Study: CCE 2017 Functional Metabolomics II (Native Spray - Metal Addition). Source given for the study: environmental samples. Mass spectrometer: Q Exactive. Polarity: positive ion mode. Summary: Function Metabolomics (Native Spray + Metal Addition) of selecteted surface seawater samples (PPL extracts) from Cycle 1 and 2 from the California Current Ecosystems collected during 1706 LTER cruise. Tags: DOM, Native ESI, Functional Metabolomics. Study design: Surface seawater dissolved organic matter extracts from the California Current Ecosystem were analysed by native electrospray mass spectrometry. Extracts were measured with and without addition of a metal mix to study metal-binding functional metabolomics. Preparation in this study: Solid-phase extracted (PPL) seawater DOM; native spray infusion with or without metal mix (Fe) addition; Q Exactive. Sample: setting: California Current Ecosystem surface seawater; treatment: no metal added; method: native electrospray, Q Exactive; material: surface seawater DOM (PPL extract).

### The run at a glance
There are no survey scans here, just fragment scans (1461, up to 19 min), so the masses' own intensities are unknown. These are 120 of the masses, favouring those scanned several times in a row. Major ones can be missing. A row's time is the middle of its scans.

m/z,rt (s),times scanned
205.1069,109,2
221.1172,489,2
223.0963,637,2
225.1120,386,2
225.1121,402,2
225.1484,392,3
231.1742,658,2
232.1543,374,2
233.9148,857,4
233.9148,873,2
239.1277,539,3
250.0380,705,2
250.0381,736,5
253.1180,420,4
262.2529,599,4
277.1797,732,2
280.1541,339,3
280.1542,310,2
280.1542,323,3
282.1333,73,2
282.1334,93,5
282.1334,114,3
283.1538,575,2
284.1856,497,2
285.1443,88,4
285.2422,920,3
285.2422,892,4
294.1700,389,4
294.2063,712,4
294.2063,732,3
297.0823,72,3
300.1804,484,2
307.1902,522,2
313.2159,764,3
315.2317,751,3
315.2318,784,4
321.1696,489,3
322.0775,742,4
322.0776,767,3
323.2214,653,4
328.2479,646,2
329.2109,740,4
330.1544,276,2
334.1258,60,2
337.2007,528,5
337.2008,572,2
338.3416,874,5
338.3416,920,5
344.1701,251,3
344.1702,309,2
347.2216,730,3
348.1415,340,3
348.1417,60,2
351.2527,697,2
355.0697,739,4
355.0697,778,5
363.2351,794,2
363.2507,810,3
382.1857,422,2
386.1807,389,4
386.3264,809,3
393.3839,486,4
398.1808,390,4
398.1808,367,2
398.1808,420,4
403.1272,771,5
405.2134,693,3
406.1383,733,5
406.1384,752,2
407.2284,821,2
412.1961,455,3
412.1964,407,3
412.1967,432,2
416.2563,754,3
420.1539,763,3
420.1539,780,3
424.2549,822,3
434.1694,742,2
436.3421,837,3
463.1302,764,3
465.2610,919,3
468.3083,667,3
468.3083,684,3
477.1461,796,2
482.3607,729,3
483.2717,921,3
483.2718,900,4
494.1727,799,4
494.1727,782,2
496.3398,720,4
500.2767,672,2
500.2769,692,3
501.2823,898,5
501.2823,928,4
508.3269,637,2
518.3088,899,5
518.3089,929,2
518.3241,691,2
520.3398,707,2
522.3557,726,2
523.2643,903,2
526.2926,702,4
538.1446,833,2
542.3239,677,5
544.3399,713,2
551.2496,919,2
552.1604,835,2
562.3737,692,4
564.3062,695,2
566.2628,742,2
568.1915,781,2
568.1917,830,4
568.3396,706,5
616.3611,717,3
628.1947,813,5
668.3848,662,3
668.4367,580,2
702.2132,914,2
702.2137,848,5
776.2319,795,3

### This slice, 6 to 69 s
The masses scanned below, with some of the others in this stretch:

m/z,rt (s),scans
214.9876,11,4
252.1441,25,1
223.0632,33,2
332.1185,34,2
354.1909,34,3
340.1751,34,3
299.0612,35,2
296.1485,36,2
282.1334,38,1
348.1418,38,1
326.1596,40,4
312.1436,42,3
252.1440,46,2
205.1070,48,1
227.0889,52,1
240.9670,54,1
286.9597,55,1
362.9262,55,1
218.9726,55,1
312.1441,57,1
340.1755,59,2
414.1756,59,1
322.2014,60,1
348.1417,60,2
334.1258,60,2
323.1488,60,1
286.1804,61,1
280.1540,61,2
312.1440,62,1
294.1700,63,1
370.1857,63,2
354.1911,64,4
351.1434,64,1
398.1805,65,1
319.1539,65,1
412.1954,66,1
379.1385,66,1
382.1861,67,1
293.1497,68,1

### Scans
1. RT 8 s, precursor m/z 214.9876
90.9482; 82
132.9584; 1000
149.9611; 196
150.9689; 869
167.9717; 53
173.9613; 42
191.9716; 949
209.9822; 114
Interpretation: Reads as inorganic or metal-containing ion. (p = 0.80)

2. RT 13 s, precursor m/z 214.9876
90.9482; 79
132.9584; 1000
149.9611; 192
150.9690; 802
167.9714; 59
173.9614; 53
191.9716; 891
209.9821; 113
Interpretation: Reads as inorganic or metal-containing ion. (p = 0.80)

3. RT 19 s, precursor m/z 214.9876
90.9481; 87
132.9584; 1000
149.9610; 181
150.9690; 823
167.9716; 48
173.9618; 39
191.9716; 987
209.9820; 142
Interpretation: Reads as inorganic or metal-containing ion. (p = 0.80)

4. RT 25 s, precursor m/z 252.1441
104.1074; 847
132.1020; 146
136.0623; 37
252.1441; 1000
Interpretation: Likely formula C10H22NO6 ([M]+, ion C10H22NO6+). (p = 0.80).
Chance of each structure for C10H22NO6 [M]+:
  C[N+](C)(C)CCOC(=O)C(O)C(O)C(O)CO (in silico), p=20%
  other, p=80%
Peak assignments:
  104.1074 C5H14NO+
  132.1020 C6H14NO2+
  252.1441 precursor

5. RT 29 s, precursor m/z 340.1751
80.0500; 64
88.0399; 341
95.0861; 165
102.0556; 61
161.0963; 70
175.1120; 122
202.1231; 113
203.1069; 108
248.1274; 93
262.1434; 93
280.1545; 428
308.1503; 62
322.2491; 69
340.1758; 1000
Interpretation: Likely formula C17H25NO6 ([M+H]+, ion C17H26NO6+). (p = 0.89). Class: Carboxylic acids and derivatives.
Peak assignments:
  80.0500 C5H6N+
  88.0399 C3H6NO2+
  95.0861 C7H11+
  102.0556 C4H8NO2+
  161.0963 C11H13O+
  175.1120 C12H15O+
  202.1231 C13H16NO+
  203.1069 C13H15O2+
  280.1545 C15H22NO4+ (loss of C2H4O2)
  308.1503 C16H22NO5+ (loss of CH4O)
  340.1758 precursor

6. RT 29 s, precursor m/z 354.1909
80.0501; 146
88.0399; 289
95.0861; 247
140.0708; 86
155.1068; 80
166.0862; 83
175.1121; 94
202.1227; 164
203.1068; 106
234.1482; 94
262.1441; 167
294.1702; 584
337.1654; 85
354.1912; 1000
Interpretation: Ion formula C18H28NO6+; adduct and structure open. (p = 0.99).
Peak assignments:
  80.0501 C5H6N+
  88.0399 C3H6NO2+
  95.0861 C7H11+
  140.0708 C7H10NO2+
  155.1068 C9H15O2+
  166.0862 C9H12NO2+
  175.1121 C12H15O+
  202.1227 C13H16NO+
  203.1068 C13H15O2+
  262.1441 C15H20NO3+ (loss of C3H8O3)
  294.1702 C16H24NO4+ (loss of C2H4O2)
  337.1654 C18H25O6+ (loss of NH3)
  354.1912 precursor

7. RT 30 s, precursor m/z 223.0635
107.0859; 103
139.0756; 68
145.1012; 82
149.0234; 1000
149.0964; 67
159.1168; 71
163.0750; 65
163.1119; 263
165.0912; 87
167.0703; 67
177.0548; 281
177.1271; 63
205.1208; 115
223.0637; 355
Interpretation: Fragments with one fitting formula: 107.0859 C8H11+.

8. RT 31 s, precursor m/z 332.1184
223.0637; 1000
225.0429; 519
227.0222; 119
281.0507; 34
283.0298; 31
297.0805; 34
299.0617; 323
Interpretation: Reads as siloxane background ion. (p = 0.95)

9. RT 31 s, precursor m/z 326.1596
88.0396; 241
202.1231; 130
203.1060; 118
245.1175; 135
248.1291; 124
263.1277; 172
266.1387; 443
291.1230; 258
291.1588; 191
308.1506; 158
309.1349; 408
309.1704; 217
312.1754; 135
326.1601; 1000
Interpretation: Ion formula C16H24NO6+; adduct and structure open. (p = 0.98).
Peak assignments:
  88.0396 C3H6NO2+
  202.1231 C13H16NO+
  245.1175 C15H17O3+
  248.1291 C14H18NO3+ (loss of C2H6O3)
  263.1277 C15H19O4+ (loss of CH5NO2)
  266.1387 C14H20NO4+ (loss of C2H4O2)
  291.1230 C16H19O5+ (loss of H2O + NH3)
  308.1506 C16H22NO5+ (loss of H2O)
  309.1349 C16H21O6+ (loss of NH3)
  326.1601 precursor

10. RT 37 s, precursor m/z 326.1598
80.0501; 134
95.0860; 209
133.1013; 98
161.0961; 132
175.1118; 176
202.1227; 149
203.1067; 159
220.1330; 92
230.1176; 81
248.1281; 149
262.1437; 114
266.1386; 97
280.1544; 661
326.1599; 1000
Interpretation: Level 3: related to the [M+H]+ ion of 3-Pyrrolidineacetic acid, 2-carboxy-4-[(1Z,3E,5R)-5-carboxy-1-methyl-1,3-hexadien-1-yl]-, (2S,3S,4S)-, CC(=CC=CC(C)C(=O)O)C1CNC(C(=O)O)C1CC(=O)O, with +CH2 (+14.0157 Da). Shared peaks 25, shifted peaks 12. Formula C16H23NO6, [M+H]+. Likely change: one more CH2 (methylated form or homolog). Treat the relationship as a lead only.
Peak assignments:
  80.0501 C5H6N+
  95.0860 C7H11+
  161.0961 C11H13O+
  175.1118 C12H15O+
  202.1227 C13H16NO+
  203.1067 C13H15O2+
  220.1330 C13H18NO2+
  230.1176 C14H16NO2+
  248.1281 C14H18NO3+ (loss of C2H6O3)
  262.1437 C15H20NO3+ (loss of CH2O2 + H2O)
  266.1386 C14H20NO4+ (loss of C2H4O2)
  280.1544 C15H22NO4+ (loss of CH2O2)
  326.1599 precursor

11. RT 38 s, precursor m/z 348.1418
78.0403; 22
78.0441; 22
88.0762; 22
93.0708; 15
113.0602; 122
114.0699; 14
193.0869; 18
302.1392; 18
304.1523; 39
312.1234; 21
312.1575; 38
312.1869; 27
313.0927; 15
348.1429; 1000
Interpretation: Ion formula probably C16H23NNaO6+. (p = 0.56).
Peak assignments:
  88.0762 C4H10NO+
  93.0708 C7H9+
  113.0602 C6H9O2+
  193.0869 C11H13O3+
  304.1523 C15H23NNaO4+ (loss of CO2)
  348.1429 precursor

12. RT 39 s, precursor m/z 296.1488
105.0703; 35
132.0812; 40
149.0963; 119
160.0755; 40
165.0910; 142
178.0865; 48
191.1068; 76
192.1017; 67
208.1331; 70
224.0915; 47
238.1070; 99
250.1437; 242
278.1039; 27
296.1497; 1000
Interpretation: Likely formula C15H21NO5 ([M+H]+, ion C15H22NO5+). (p = 0.89).
Peak assignments:
  105.0703 C8H9+
  132.0812 C9H10N+
  149.0963 C10H13O+
  160.0755 C10H10NO+
  165.0910 C10H13O2+
  178.0865 C10H12NO2+
  191.1068 C12H15O2+
  192.1017 C11H14NO2+
  208.1331 C12H18NO2+ (loss of C3H4O3)
  224.0915 C11H14NO4+ (loss of C4H8O)
  250.1437 C14H20NO3+ (loss of CH2O2)
  296.1497 precursor

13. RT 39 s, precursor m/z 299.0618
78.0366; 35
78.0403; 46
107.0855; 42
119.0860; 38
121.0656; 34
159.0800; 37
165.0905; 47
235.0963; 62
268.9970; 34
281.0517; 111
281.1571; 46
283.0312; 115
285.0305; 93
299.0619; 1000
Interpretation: Neutral losses: H2O to 281.0517.

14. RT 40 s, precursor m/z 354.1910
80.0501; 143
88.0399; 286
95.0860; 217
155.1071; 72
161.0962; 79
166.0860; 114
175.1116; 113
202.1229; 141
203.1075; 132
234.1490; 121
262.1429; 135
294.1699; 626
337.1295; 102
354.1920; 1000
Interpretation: Likely formula C18H27NO6 ([M+H]+, ion C18H28NO6+). (p = 0.95).
Chance of each structure for C18H27NO6 [M+H]+:
  COC(=O)CC1C(C(C)=CC=CC(C)C(=O)OC)CNC1C(=O)OC (in silico), p=14%
  other, p=86%
Peak assignments:
  80.0501 C5H6N+
  88.0399 C3H6NO2+
  95.0860 C7H11+
  155.1071 C9H15O2+
  161.0962 C11H13O+
  166.0860 C9H12NO2+
  175.1116 C12H15O+
  202.1229 C13H16NO+
  203.1075 C13H15O2+
  234.1490 C14H20NO2+
  294.1699 C16H24NO4+ (loss of C2H4O2)
  354.1920 precursor

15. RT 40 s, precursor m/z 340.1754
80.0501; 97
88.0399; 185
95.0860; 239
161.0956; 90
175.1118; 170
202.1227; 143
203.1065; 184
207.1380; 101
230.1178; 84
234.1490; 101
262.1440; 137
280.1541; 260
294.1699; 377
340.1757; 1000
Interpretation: Likely formula C17H25NO6 ([M+H]+, ion C17H26NO6+). (p = 0.89). Class: Carboxylic acids and derivatives.
Peak assignments:
  80.0501 C5H6N+
  88.0399 C3H6NO2+
  95.0860 C7H11+
  161.0956 C11H13O+
  175.1118 C12H15O+
  202.1227 C13H16NO+
  203.1065 C13H15O2+
  207.1380 C13H19O2+
  230.1178 C14H16NO2+
  234.1490 C14H20NO2+
  262.1440 C15H20NO3+ (loss of C2H6O3)
  294.1699 C16H24NO4+ (loss of CH2O2)
  340.1757 precursor

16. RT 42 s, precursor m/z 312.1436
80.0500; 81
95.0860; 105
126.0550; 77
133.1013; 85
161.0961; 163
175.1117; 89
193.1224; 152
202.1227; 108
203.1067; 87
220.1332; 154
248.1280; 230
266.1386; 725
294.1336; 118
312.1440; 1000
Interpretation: [M+H]+ of 3-Pyrrolidineacetic acid, 2-carboxy-4-[(1Z,3E,5R)-5-carboxy-1-methyl-1,3-hexadien-1-yl]-, (2S,3S,4S)- (C15H21NO6); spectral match. CC(=CC=CC(C)C(=O)O)C1CNC(C(=O)O)C1CC(=O)O. Belongs to Organic acids and derivatives / Carboxylic acids and derivatives.
Peak assignments:
  80.0500 C5H6N+
  95.0860 C7H11+
  126.0550 C6H8NO2+
  161.0961 C11H13O+
  175.1117 C12H15O+
  193.1224 C12H17O2+
  202.1227 C13H16NO+
  203.1067 C13H15O2+
  220.1332 C13H18NO2+ (loss of C2H4O4)
  248.1280 C14H18NO3+ (loss of CH2O2 + H2O)
  266.1386 C14H20NO4+ (loss of CH2O2)
  294.1336 C15H20NO5+ (loss of H2O)
  312.1440 precursor

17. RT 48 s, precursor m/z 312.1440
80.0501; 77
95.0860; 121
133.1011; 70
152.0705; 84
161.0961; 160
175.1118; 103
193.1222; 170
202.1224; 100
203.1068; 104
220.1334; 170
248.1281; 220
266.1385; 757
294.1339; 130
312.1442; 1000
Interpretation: C15H21NO6, seen as [M+H]+. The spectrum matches 3-Pyrrolidineacetic acid, 2-carboxy-4-[(1Z,3E,5R)-5-carboxy-1-methyl-1,3-hexadien-1-yl]-, (2S,3S,4S)-, C1(CC(=O)O)C(C(C)=CC=CC(C)C(=O)O)CNC1C(=O)O (MSI level 2). No standard was run, so an isomer is possible. Class: Organic acids and derivatives / Carboxylic acids and derivatives.
Peak assignments:
  80.0501 C5H6N+
  95.0860 C7H11+
  152.0705 C8H10NO2+
  161.0961 C11H13O+
  175.1118 C12H15O+
  193.1222 C12H17O2+
  202.1224 C13H16NO+
  203.1068 C13H15O2+
  220.1334 C13H18NO2+ (loss of C2H4O4)
  248.1281 C14H18NO3+ (loss of CH2O2 + H2O)
  266.1385 C14H20NO4+ (loss of CH2O2)
  294.1339 C15H20NO5+ (loss of H2O)
  312.1442 precursor

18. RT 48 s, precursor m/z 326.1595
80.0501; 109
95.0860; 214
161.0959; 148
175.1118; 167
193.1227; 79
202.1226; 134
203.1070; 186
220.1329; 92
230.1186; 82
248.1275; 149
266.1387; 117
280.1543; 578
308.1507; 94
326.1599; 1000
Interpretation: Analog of 3-Pyrrolidineacetic acid, 2-carboxy-4-[(1Z,3E,5R)-5-carboxy-1-methyl-1,3-hexadien-1-yl]-, (2S,3S,4S)- (CC(=CC=CC(C)C(=O)O)C1CNC(C(=O)O)C1CC(=O)O); mass difference +14.0157, +CH2. (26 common, 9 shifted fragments) Ion C16H24NO6+, neutral C16H23NO6. Likely change: one more CH2 (methylated form or homolog). Treat the relationship as a lead only.
Peak assignments:
  80.0501 C5H6N+
  95.0860 C7H11+
  161.0959 C11H13O+
  175.1118 C12H15O+
  193.1227 C12H17O2+
  202.1226 C13H16NO+
  203.1070 C13H15O2+
  220.1329 C13H18NO2+
  230.1186 C14H16NO2+
  266.1387 C14H20NO4+ (loss of C2H4O2)
  280.1543 C15H22NO4+ (loss of CH2O2)
  308.1507 C16H22NO5+ (loss of H2O)
  326.1599 precursor

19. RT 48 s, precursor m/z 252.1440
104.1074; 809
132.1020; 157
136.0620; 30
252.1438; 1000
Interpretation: Likely formula C10H22NO6 ([M]+, ion C10H22NO6+). (p = 0.80).
Chance of each structure for C10H22NO6 [M]+:
  C[N+](C)(C)CCOC(=O)C(O)C(O)C(O)CO (in silico), p=20%
  other, p=80%
Peak assignments:
  104.1074 C5H14NO+
  132.1020 C6H14NO2+
  252.1438 precursor

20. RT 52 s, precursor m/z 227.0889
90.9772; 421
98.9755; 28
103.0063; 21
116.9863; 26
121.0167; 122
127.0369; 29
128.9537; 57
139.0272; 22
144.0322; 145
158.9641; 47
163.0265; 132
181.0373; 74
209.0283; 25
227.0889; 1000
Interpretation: Ion formula C9H16NaO5+; adduct and structure open. This ion alone may not settle the call.

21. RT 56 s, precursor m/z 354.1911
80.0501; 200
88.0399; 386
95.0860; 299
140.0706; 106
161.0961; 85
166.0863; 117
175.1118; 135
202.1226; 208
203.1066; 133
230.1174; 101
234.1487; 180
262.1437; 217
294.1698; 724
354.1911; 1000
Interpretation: Likely formula C18H27NO6 ([M+H]+, ion C18H28NO6+). (p = 0.97).
Chance of each structure for C18H27NO6 [M+H]+:
  COC(=O)CC1C(C(C)=CC=CC(C)C(=O)OC)CNC1C(=O)OC (in silico), p=14%
  other, p=86%
Peak assignments:
  80.0501 C5H6N+
  88.0399 C3H6NO2+
  95.0860 C7H11+
  140.0706 C7H10NO2+
  161.0961 C11H13O+
  166.0863 C9H12NO2+
  175.1118 C12H15O+
  202.1226 C13H16NO+
  203.1066 C13H15O2+
  234.1487 C14H20NO2+
  262.1437 C15H20NO3+ (loss of C3H8O3)
  294.1698 C16H24NO4+ (loss of C2H4O2)
  354.1911 precursor

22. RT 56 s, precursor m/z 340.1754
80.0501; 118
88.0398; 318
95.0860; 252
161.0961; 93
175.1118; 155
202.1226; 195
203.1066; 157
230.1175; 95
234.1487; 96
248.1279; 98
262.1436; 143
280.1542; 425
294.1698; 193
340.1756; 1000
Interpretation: Likely formula C17H25NO6 ([M+H]+, ion C17H26NO6+). (p = 0.90). Class: Carboxylic acids and derivatives.
Peak assignments:
  80.0501 C5H6N+
  88.0398 C3H6NO2+
  95.0860 C7H11+
  161.0961 C11H13O+
  175.1118 C12H15O+
  202.1226 C13H16NO+
  203.1066 C13H15O2+
  230.1175 C14H16NO2+
  234.1487 C14H20NO2+
  248.1279 C14H18NO3+ (loss of C3H8O3)
  262.1436 C15H20NO3+ (loss of C2H6O3)
  280.1542 C15H22NO4+ (loss of C2H4O2)
  294.1698 C16H24NO4+ (loss of CH2O2)
  340.1756 precursor

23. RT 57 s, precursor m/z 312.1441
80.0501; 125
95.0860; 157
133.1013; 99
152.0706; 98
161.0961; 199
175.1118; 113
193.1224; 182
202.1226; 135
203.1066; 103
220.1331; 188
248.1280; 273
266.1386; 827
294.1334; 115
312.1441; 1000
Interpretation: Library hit: 3-Pyrrolidineacetic acid, 2-carboxy-4-[(1Z,3E,5R)-5-carboxy-1-methyl-1,3-hexadien-1-yl]-, (2S,3S,4S)-; C15H21NO6; [M+H]+; C1(CC(=O)O)C(C(C)=CC=CC(C)C(=O)O)CNC1C(=O)O. Belongs to Organic acids and derivatives / Carboxylic acids and derivatives.
Peak assignments:
  80.0501 C5H6N+
  95.0860 C7H11+
  152.0706 C8H10NO2+
  161.0961 C11H13O+
  175.1118 C12H15O+
  193.1224 C12H17O2+
  202.1226 C13H16NO+
  203.1066 C13H15O2+
  220.1331 C13H18NO2+ (loss of C2H4O4)
  248.1280 C14H18NO3+ (loss of CH2O2 + H2O)
  266.1386 C14H20NO4+ (loss of CH2O2)
  312.1441 precursor

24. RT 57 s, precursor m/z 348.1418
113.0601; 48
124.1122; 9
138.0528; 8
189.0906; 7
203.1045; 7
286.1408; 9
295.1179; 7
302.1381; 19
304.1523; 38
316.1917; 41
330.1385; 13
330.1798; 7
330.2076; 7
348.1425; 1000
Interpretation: Likely formula C16H23NO6 ([M+Na]+, ion C16H23NNaO6+). (p = 0.97).
Peak assignments:
  113.0601 C6H9O2+
  124.1122 C8H14N+
  138.0528 C5H9NNaO2+
  189.0906 C12H13O2+
  203.1045 C11H16NaO2+
  295.1179 C15H19O6+ (loss of CH4NNa)
  302.1381 C15H21NNaO4+ (loss of CH2O2)
  304.1523 C15H23NNaO4+ (loss of CO2)
  348.1425 precursor

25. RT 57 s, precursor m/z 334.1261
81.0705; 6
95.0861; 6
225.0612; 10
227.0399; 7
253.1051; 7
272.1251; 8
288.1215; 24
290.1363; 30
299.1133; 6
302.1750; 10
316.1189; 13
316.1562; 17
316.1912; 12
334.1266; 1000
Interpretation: Likely formula C15H21NO6 ([M+Na]+, ion C15H21NNaO6+). (p = 0.91).
Chance of each structure for C15H21NO6 [M+Na]+:
  Domoic acid, CC(=CC=CC(C)C(=O)O)C1CNC(C(=O)O)C1CC(=O)O, p=28%
  other, p=72%
Peak assignments:
  81.0705 C6H9+
  95.0861 C7H11+
  253.1051 C11H18NaO5+ (loss of C4H3NO)
  288.1215 C14H19NNaO4+ (loss of CH2O2)
  290.1363 C14H21NNaO4+ (loss of CO2)
  334.1266 precursor

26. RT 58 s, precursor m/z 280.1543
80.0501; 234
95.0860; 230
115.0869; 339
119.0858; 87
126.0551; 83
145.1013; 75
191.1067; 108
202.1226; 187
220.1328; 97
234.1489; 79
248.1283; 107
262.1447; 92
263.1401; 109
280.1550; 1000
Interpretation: Ion formula C15H22NO4+; adduct and structure open. Possibly formed in the source. (p = 1.00).
Peak assignments:
  80.0501 C5H6N+
  95.0860 C7H11+
  119.0858 C9H11+
  126.0551 C6H8NO2+
  191.1067 C12H15O2+ (loss of C3H7NO2)
  202.1226 C13H16NO+ (loss of C2H6O3)
  220.1328 C13H18NO2+ (loss of C2H4O2)
  234.1489 C14H20NO2+ (loss of CH2O2)
  248.1283 C14H18NO3+ (loss of CH4O)
  262.1447 C15H20NO3+ (loss of H2O)
  280.1550 precursor

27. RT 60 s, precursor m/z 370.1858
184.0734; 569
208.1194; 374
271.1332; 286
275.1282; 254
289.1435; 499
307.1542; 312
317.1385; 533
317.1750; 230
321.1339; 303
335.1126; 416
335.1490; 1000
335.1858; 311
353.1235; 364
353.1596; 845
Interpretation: Ranked ion formulas (unconfirmed): C18H28NO7+ 0.84. Assuming C18H28NO7+: assigned product ions: 353.1596 C18H25O7+, 335.1490 C18H23O6+, 321.1339 C17H21O6+, 317.1385 C18H21O5+, 307.1542 C17H23O5+, 289.1435 C17H21O4+, 275.1282 C16H19O4+, 271.1332 C17H19O3+, 208.1194 C8H18NO5+. Neutral losses: NH3 to 353.1596, H2O + NH3 to 335.1490.

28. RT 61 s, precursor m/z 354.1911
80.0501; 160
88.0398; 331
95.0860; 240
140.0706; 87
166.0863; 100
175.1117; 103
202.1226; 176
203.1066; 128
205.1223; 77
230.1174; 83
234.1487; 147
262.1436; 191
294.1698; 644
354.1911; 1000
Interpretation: Likely formula C18H27NO6 ([M+H]+, ion C18H28NO6+). (p = 0.97).
Chance of each structure for C18H27NO6 [M+H]+:
  COC(=O)CC1C(C(C)=CC=CC(C)C(=O)OC)CNC1C(=O)OC (in silico), p=14%
  other, p=86%
Peak assignments:
  80.0501 C5H6N+
  88.0398 C3H6NO2+
  95.0860 C7H11+
  140.0706 C7H10NO2+
  166.0863 C9H12NO2+
  175.1117 C12H15O+
  202.1226 C13H16NO+
  203.1066 C13H15O2+
  205.1223 C13H17O2+
  234.1487 C14H20NO2+
  262.1436 C15H20NO3+ (loss of C3H8O3)
  294.1698 C16H24NO4+ (loss of C2H4O2)
  354.1911 precursor

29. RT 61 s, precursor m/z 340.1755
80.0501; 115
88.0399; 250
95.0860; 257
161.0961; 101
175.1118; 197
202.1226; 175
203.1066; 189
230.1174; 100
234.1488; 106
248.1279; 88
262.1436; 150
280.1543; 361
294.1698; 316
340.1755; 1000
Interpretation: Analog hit: 3-Pyrrolidineacetic acid, 2-carboxy-4-[(1Z,3E,5R)-5-carboxy-1-methyl-1,3-hexadien-1-yl]-, (2S,3S,4S)- | CC(=CC=CC(C)C(=O)O)C1CNC(C(=O)O)C1CC(=O)O | [M+H]+ | delta +28.0313 | +C2H4. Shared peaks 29, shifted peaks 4. So [M+H]+ of C17H25NO6. Treat the relationship as a lead only.
Peak assignments:
  80.0501 C5H6N+
  88.0399 C3H6NO2+
  95.0860 C7H11+
  161.0961 C11H13O+
  175.1118 C12H15O+
  202.1226 C13H16NO+
  203.1066 C13H15O2+
  230.1174 C14H16NO2+
  248.1279 C14H18NO3+ (loss of C3H8O3)
  294.1698 C16H24NO4+ (loss of CH2O2)
  340.1755 precursor

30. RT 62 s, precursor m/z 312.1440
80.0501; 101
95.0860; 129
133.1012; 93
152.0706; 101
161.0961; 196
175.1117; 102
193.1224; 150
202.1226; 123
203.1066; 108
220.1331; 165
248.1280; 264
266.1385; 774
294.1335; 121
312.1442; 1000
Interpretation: C15H21NO6, seen as [M+H]+. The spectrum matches 3-Pyrrolidineacetic acid, 2-carboxy-4-[(1Z,3E,5R)-5-carboxy-1-methyl-1,3-hexadien-1-yl]-, (2S,3S,4S)-, CC(=CC=CC(C)C(=O)O)C1CNC(C(=O)O)C1CC(=O)O (MSI level 2). Compound class: Organic acids and derivatives > Carboxylic acids and derivatives.
Peak assignments:
  80.0501 C5H6N+
  95.0860 C7H11+
  152.0706 C8H10NO2+
  161.0961 C11H13O+
  175.1117 C12H15O+
  193.1224 C12H17O2+
  202.1226 C13H16NO+
  203.1066 C13H15O2+
  220.1331 C13H18NO2+ (loss of C2H4O4)
  248.1280 C14H18NO3+ (loss of CH2O2 + H2O)
  266.1385 C14H20NO4+ (loss of CH2O2)
  294.1335 C15H20NO5+ (loss of H2O)
  312.1442 precursor

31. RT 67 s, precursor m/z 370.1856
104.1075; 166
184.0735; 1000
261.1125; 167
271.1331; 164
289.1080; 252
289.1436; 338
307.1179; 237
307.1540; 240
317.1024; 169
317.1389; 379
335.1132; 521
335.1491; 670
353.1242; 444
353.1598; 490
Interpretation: Neutral losses: NH3 to 353.1598, H2O + NH3 to 335.1491. Fragments with one fitting formula: 104.1075 C5H14NO+.

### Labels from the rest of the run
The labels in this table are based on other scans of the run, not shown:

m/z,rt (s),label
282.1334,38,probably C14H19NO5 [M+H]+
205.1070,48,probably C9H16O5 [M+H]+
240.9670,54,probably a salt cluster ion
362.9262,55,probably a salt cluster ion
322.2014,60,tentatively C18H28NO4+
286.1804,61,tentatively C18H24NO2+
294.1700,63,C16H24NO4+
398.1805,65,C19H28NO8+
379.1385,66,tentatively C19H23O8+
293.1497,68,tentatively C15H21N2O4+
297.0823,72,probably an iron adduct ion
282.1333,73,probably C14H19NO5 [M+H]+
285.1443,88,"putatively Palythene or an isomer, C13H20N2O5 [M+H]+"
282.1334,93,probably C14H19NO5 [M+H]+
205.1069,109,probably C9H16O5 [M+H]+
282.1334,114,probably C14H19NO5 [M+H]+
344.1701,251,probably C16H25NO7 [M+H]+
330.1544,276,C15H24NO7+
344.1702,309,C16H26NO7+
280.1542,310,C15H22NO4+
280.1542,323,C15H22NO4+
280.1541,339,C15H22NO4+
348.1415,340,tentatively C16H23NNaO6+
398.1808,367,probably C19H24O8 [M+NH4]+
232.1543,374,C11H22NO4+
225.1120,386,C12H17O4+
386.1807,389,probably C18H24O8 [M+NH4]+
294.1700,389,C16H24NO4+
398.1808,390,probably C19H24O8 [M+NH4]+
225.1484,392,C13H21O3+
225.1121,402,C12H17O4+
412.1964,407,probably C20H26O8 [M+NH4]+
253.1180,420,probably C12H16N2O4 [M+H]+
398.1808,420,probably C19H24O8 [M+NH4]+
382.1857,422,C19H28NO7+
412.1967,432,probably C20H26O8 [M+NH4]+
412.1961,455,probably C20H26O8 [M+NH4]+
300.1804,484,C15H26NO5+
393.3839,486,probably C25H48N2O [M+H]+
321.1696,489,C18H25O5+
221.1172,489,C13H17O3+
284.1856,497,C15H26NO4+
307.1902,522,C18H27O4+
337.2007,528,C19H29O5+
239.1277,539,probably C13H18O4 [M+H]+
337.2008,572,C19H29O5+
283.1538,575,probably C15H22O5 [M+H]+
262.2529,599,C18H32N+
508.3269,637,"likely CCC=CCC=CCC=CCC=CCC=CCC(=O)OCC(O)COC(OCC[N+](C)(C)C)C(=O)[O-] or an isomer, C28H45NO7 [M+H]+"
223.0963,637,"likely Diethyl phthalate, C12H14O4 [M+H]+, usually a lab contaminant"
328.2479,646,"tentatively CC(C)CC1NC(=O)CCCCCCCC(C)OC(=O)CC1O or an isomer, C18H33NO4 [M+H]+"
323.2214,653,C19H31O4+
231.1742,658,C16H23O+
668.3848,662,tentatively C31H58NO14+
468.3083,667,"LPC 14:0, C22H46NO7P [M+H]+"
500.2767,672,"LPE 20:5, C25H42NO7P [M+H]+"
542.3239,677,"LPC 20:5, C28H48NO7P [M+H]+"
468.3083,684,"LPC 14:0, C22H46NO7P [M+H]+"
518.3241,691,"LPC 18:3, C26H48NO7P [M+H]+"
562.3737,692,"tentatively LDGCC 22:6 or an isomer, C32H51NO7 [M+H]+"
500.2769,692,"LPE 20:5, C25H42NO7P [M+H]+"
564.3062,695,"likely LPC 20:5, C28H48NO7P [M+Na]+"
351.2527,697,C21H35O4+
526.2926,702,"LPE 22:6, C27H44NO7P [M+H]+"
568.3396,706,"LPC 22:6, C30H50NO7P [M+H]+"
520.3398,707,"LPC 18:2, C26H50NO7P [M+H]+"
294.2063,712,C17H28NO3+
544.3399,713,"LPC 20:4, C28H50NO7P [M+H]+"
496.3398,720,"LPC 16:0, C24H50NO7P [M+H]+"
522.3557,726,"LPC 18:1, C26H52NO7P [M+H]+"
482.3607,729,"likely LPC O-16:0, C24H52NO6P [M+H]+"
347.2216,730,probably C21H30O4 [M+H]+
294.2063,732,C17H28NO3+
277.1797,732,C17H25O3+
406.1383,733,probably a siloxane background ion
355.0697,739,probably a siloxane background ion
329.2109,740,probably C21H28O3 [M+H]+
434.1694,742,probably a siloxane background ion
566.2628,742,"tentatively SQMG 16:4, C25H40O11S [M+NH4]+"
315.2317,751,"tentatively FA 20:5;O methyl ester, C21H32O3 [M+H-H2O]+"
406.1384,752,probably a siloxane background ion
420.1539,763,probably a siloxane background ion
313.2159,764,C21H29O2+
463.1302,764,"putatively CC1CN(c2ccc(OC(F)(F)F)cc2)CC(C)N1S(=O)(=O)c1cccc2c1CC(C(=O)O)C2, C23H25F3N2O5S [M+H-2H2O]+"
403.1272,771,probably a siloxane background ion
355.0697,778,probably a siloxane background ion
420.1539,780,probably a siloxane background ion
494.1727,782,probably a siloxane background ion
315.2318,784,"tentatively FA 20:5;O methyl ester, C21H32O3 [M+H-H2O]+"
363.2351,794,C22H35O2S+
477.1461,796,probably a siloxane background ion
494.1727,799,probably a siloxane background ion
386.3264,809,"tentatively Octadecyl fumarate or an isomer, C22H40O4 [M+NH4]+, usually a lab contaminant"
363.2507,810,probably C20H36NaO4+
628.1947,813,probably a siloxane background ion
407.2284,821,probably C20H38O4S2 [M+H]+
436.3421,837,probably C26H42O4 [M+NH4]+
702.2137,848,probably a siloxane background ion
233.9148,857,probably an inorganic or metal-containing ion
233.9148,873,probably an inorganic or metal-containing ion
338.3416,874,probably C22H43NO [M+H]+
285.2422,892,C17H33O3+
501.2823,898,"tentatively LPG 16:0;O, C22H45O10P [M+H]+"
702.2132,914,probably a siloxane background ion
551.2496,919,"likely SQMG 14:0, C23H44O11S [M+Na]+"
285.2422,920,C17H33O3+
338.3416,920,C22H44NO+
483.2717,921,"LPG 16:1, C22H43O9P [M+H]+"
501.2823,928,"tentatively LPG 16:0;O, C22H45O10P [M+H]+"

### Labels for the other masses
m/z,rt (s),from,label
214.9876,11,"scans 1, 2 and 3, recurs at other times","probably an inorganic or metal-containing ion (perhaps background, or a peak's tail)"
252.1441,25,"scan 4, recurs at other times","probably C10H22NO6 [M]+ (perhaps background, or a peak's tail)"
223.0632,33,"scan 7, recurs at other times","unlabelled (perhaps background, or a peak's tail)"
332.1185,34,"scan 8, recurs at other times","probably a siloxane background ion (perhaps background, or a peak's tail)"
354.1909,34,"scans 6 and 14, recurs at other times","probably C18H27NO6 [M+H]+ (perhaps background, or a peak's tail)"
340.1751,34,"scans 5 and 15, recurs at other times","probably C17H25NO6 [M+H]+ (perhaps background, or a peak's tail)"
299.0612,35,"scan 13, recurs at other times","unlabelled (perhaps background, or a peak's tail)"
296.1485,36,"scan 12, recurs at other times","probably C15H21NO5 [M+H]+ (perhaps background, or a peak's tail)"
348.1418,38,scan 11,tentatively C16H23NNaO6+
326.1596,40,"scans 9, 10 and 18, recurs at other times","probably C16H23NO6 [M+H]+ (perhaps background, or a peak's tail)"
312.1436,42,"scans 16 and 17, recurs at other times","putatively 3-Pyrrolidineacetic acid, 2-carboxy-4-[(1Z,3E,5R)-5-carboxy-1-methyl-1,3-hexadien-1-yl]-, (2S,3S,4S)-, C15H21NO6 [M+H]+ (perhaps background, or a peak's tail)"
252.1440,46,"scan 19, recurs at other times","probably C10H22NO6 [M]+ (perhaps background, or a peak's tail)"
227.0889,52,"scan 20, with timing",probably [M+Na]+ of the molecule that gives 205.1070 (C9H16O5)
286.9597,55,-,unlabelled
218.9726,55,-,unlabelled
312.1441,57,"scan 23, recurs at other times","putatively 3-Pyrrolidineacetic acid, 2-carboxy-4-[(1Z,3E,5R)-5-carboxy-1-methyl-1,3-hexadien-1-yl]-, (2S,3S,4S)-, C15H21NO6 [M+H]+ (perhaps background, or a peak's tail)"
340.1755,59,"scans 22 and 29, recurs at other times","probably C17H25NO6 [M+H]+ (perhaps background, or a peak's tail)"
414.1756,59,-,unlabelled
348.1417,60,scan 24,probably C16H23NO6 [M+Na]+
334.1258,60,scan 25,probably C15H21NO6 [M+Na]+
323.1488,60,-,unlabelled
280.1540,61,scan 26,C15H22NO4+
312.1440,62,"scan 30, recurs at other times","putatively 3-Pyrrolidineacetic acid, 2-carboxy-4-[(1Z,3E,5R)-5-carboxy-1-methyl-1,3-hexadien-1-yl]-, (2S,3S,4S)-, C15H21NO6 [M+H]+ (perhaps background, or a peak's tail)"
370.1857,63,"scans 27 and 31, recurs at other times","unlabelled (perhaps background, or a peak's tail)"
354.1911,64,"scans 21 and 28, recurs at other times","probably C18H27NO6 [M+H]+ (perhaps background, or a peak's tail)"
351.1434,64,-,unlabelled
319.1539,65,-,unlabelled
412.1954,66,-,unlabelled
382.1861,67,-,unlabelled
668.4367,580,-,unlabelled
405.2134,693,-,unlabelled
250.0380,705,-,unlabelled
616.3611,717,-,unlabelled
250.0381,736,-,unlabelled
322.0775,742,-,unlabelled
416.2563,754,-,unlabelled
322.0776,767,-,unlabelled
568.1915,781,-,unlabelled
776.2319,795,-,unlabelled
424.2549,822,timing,probably [M+NH4]+ of the molecule that gives 407.2284 (C20H38O4S2)
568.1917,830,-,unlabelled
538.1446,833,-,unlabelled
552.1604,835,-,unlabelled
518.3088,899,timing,probably [M+NH4]+ of the molecule that gives 501.2823 (tentatively LPG 16:0;O)
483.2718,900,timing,probably [M+H-H2O]+ of the molecule that gives 501.2823 (tentatively LPG 16:0;O)
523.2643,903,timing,probably [M+Na]+ of the molecule that gives 501.2823 (tentatively LPG 16:0;O)
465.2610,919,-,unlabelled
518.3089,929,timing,probably [M+NH4]+ of the molecule that gives 501.2823 (tentatively LPG 16:0;O)

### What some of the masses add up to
- At 48 s, 2 masses probably come from one molecule, C9H16O5: 205.1070 [M+H]+ and 227.0889 [M+Na]+.
- At 821 s, 2 masses probably come from one molecule, C20H38O4S2: 407.2284 [M+H]+ and 424.2549 [M+NH4]+.
- At 898 s, 4 masses probably come from one molecule, tentatively LPG 16:0;O (C22H45O10P): 501.2823 [M+H]+, 523.2643 [M+Na]+, 518.3088 [M+NH4]+ and 483.2718 [M+H-H2O]+.
- At 928 s, 2 masses probably come from one molecule, tentatively LPG 16:0;O (C22H45O10P): 501.2823 [M+H]+ and 518.3089 [M+NH4]+.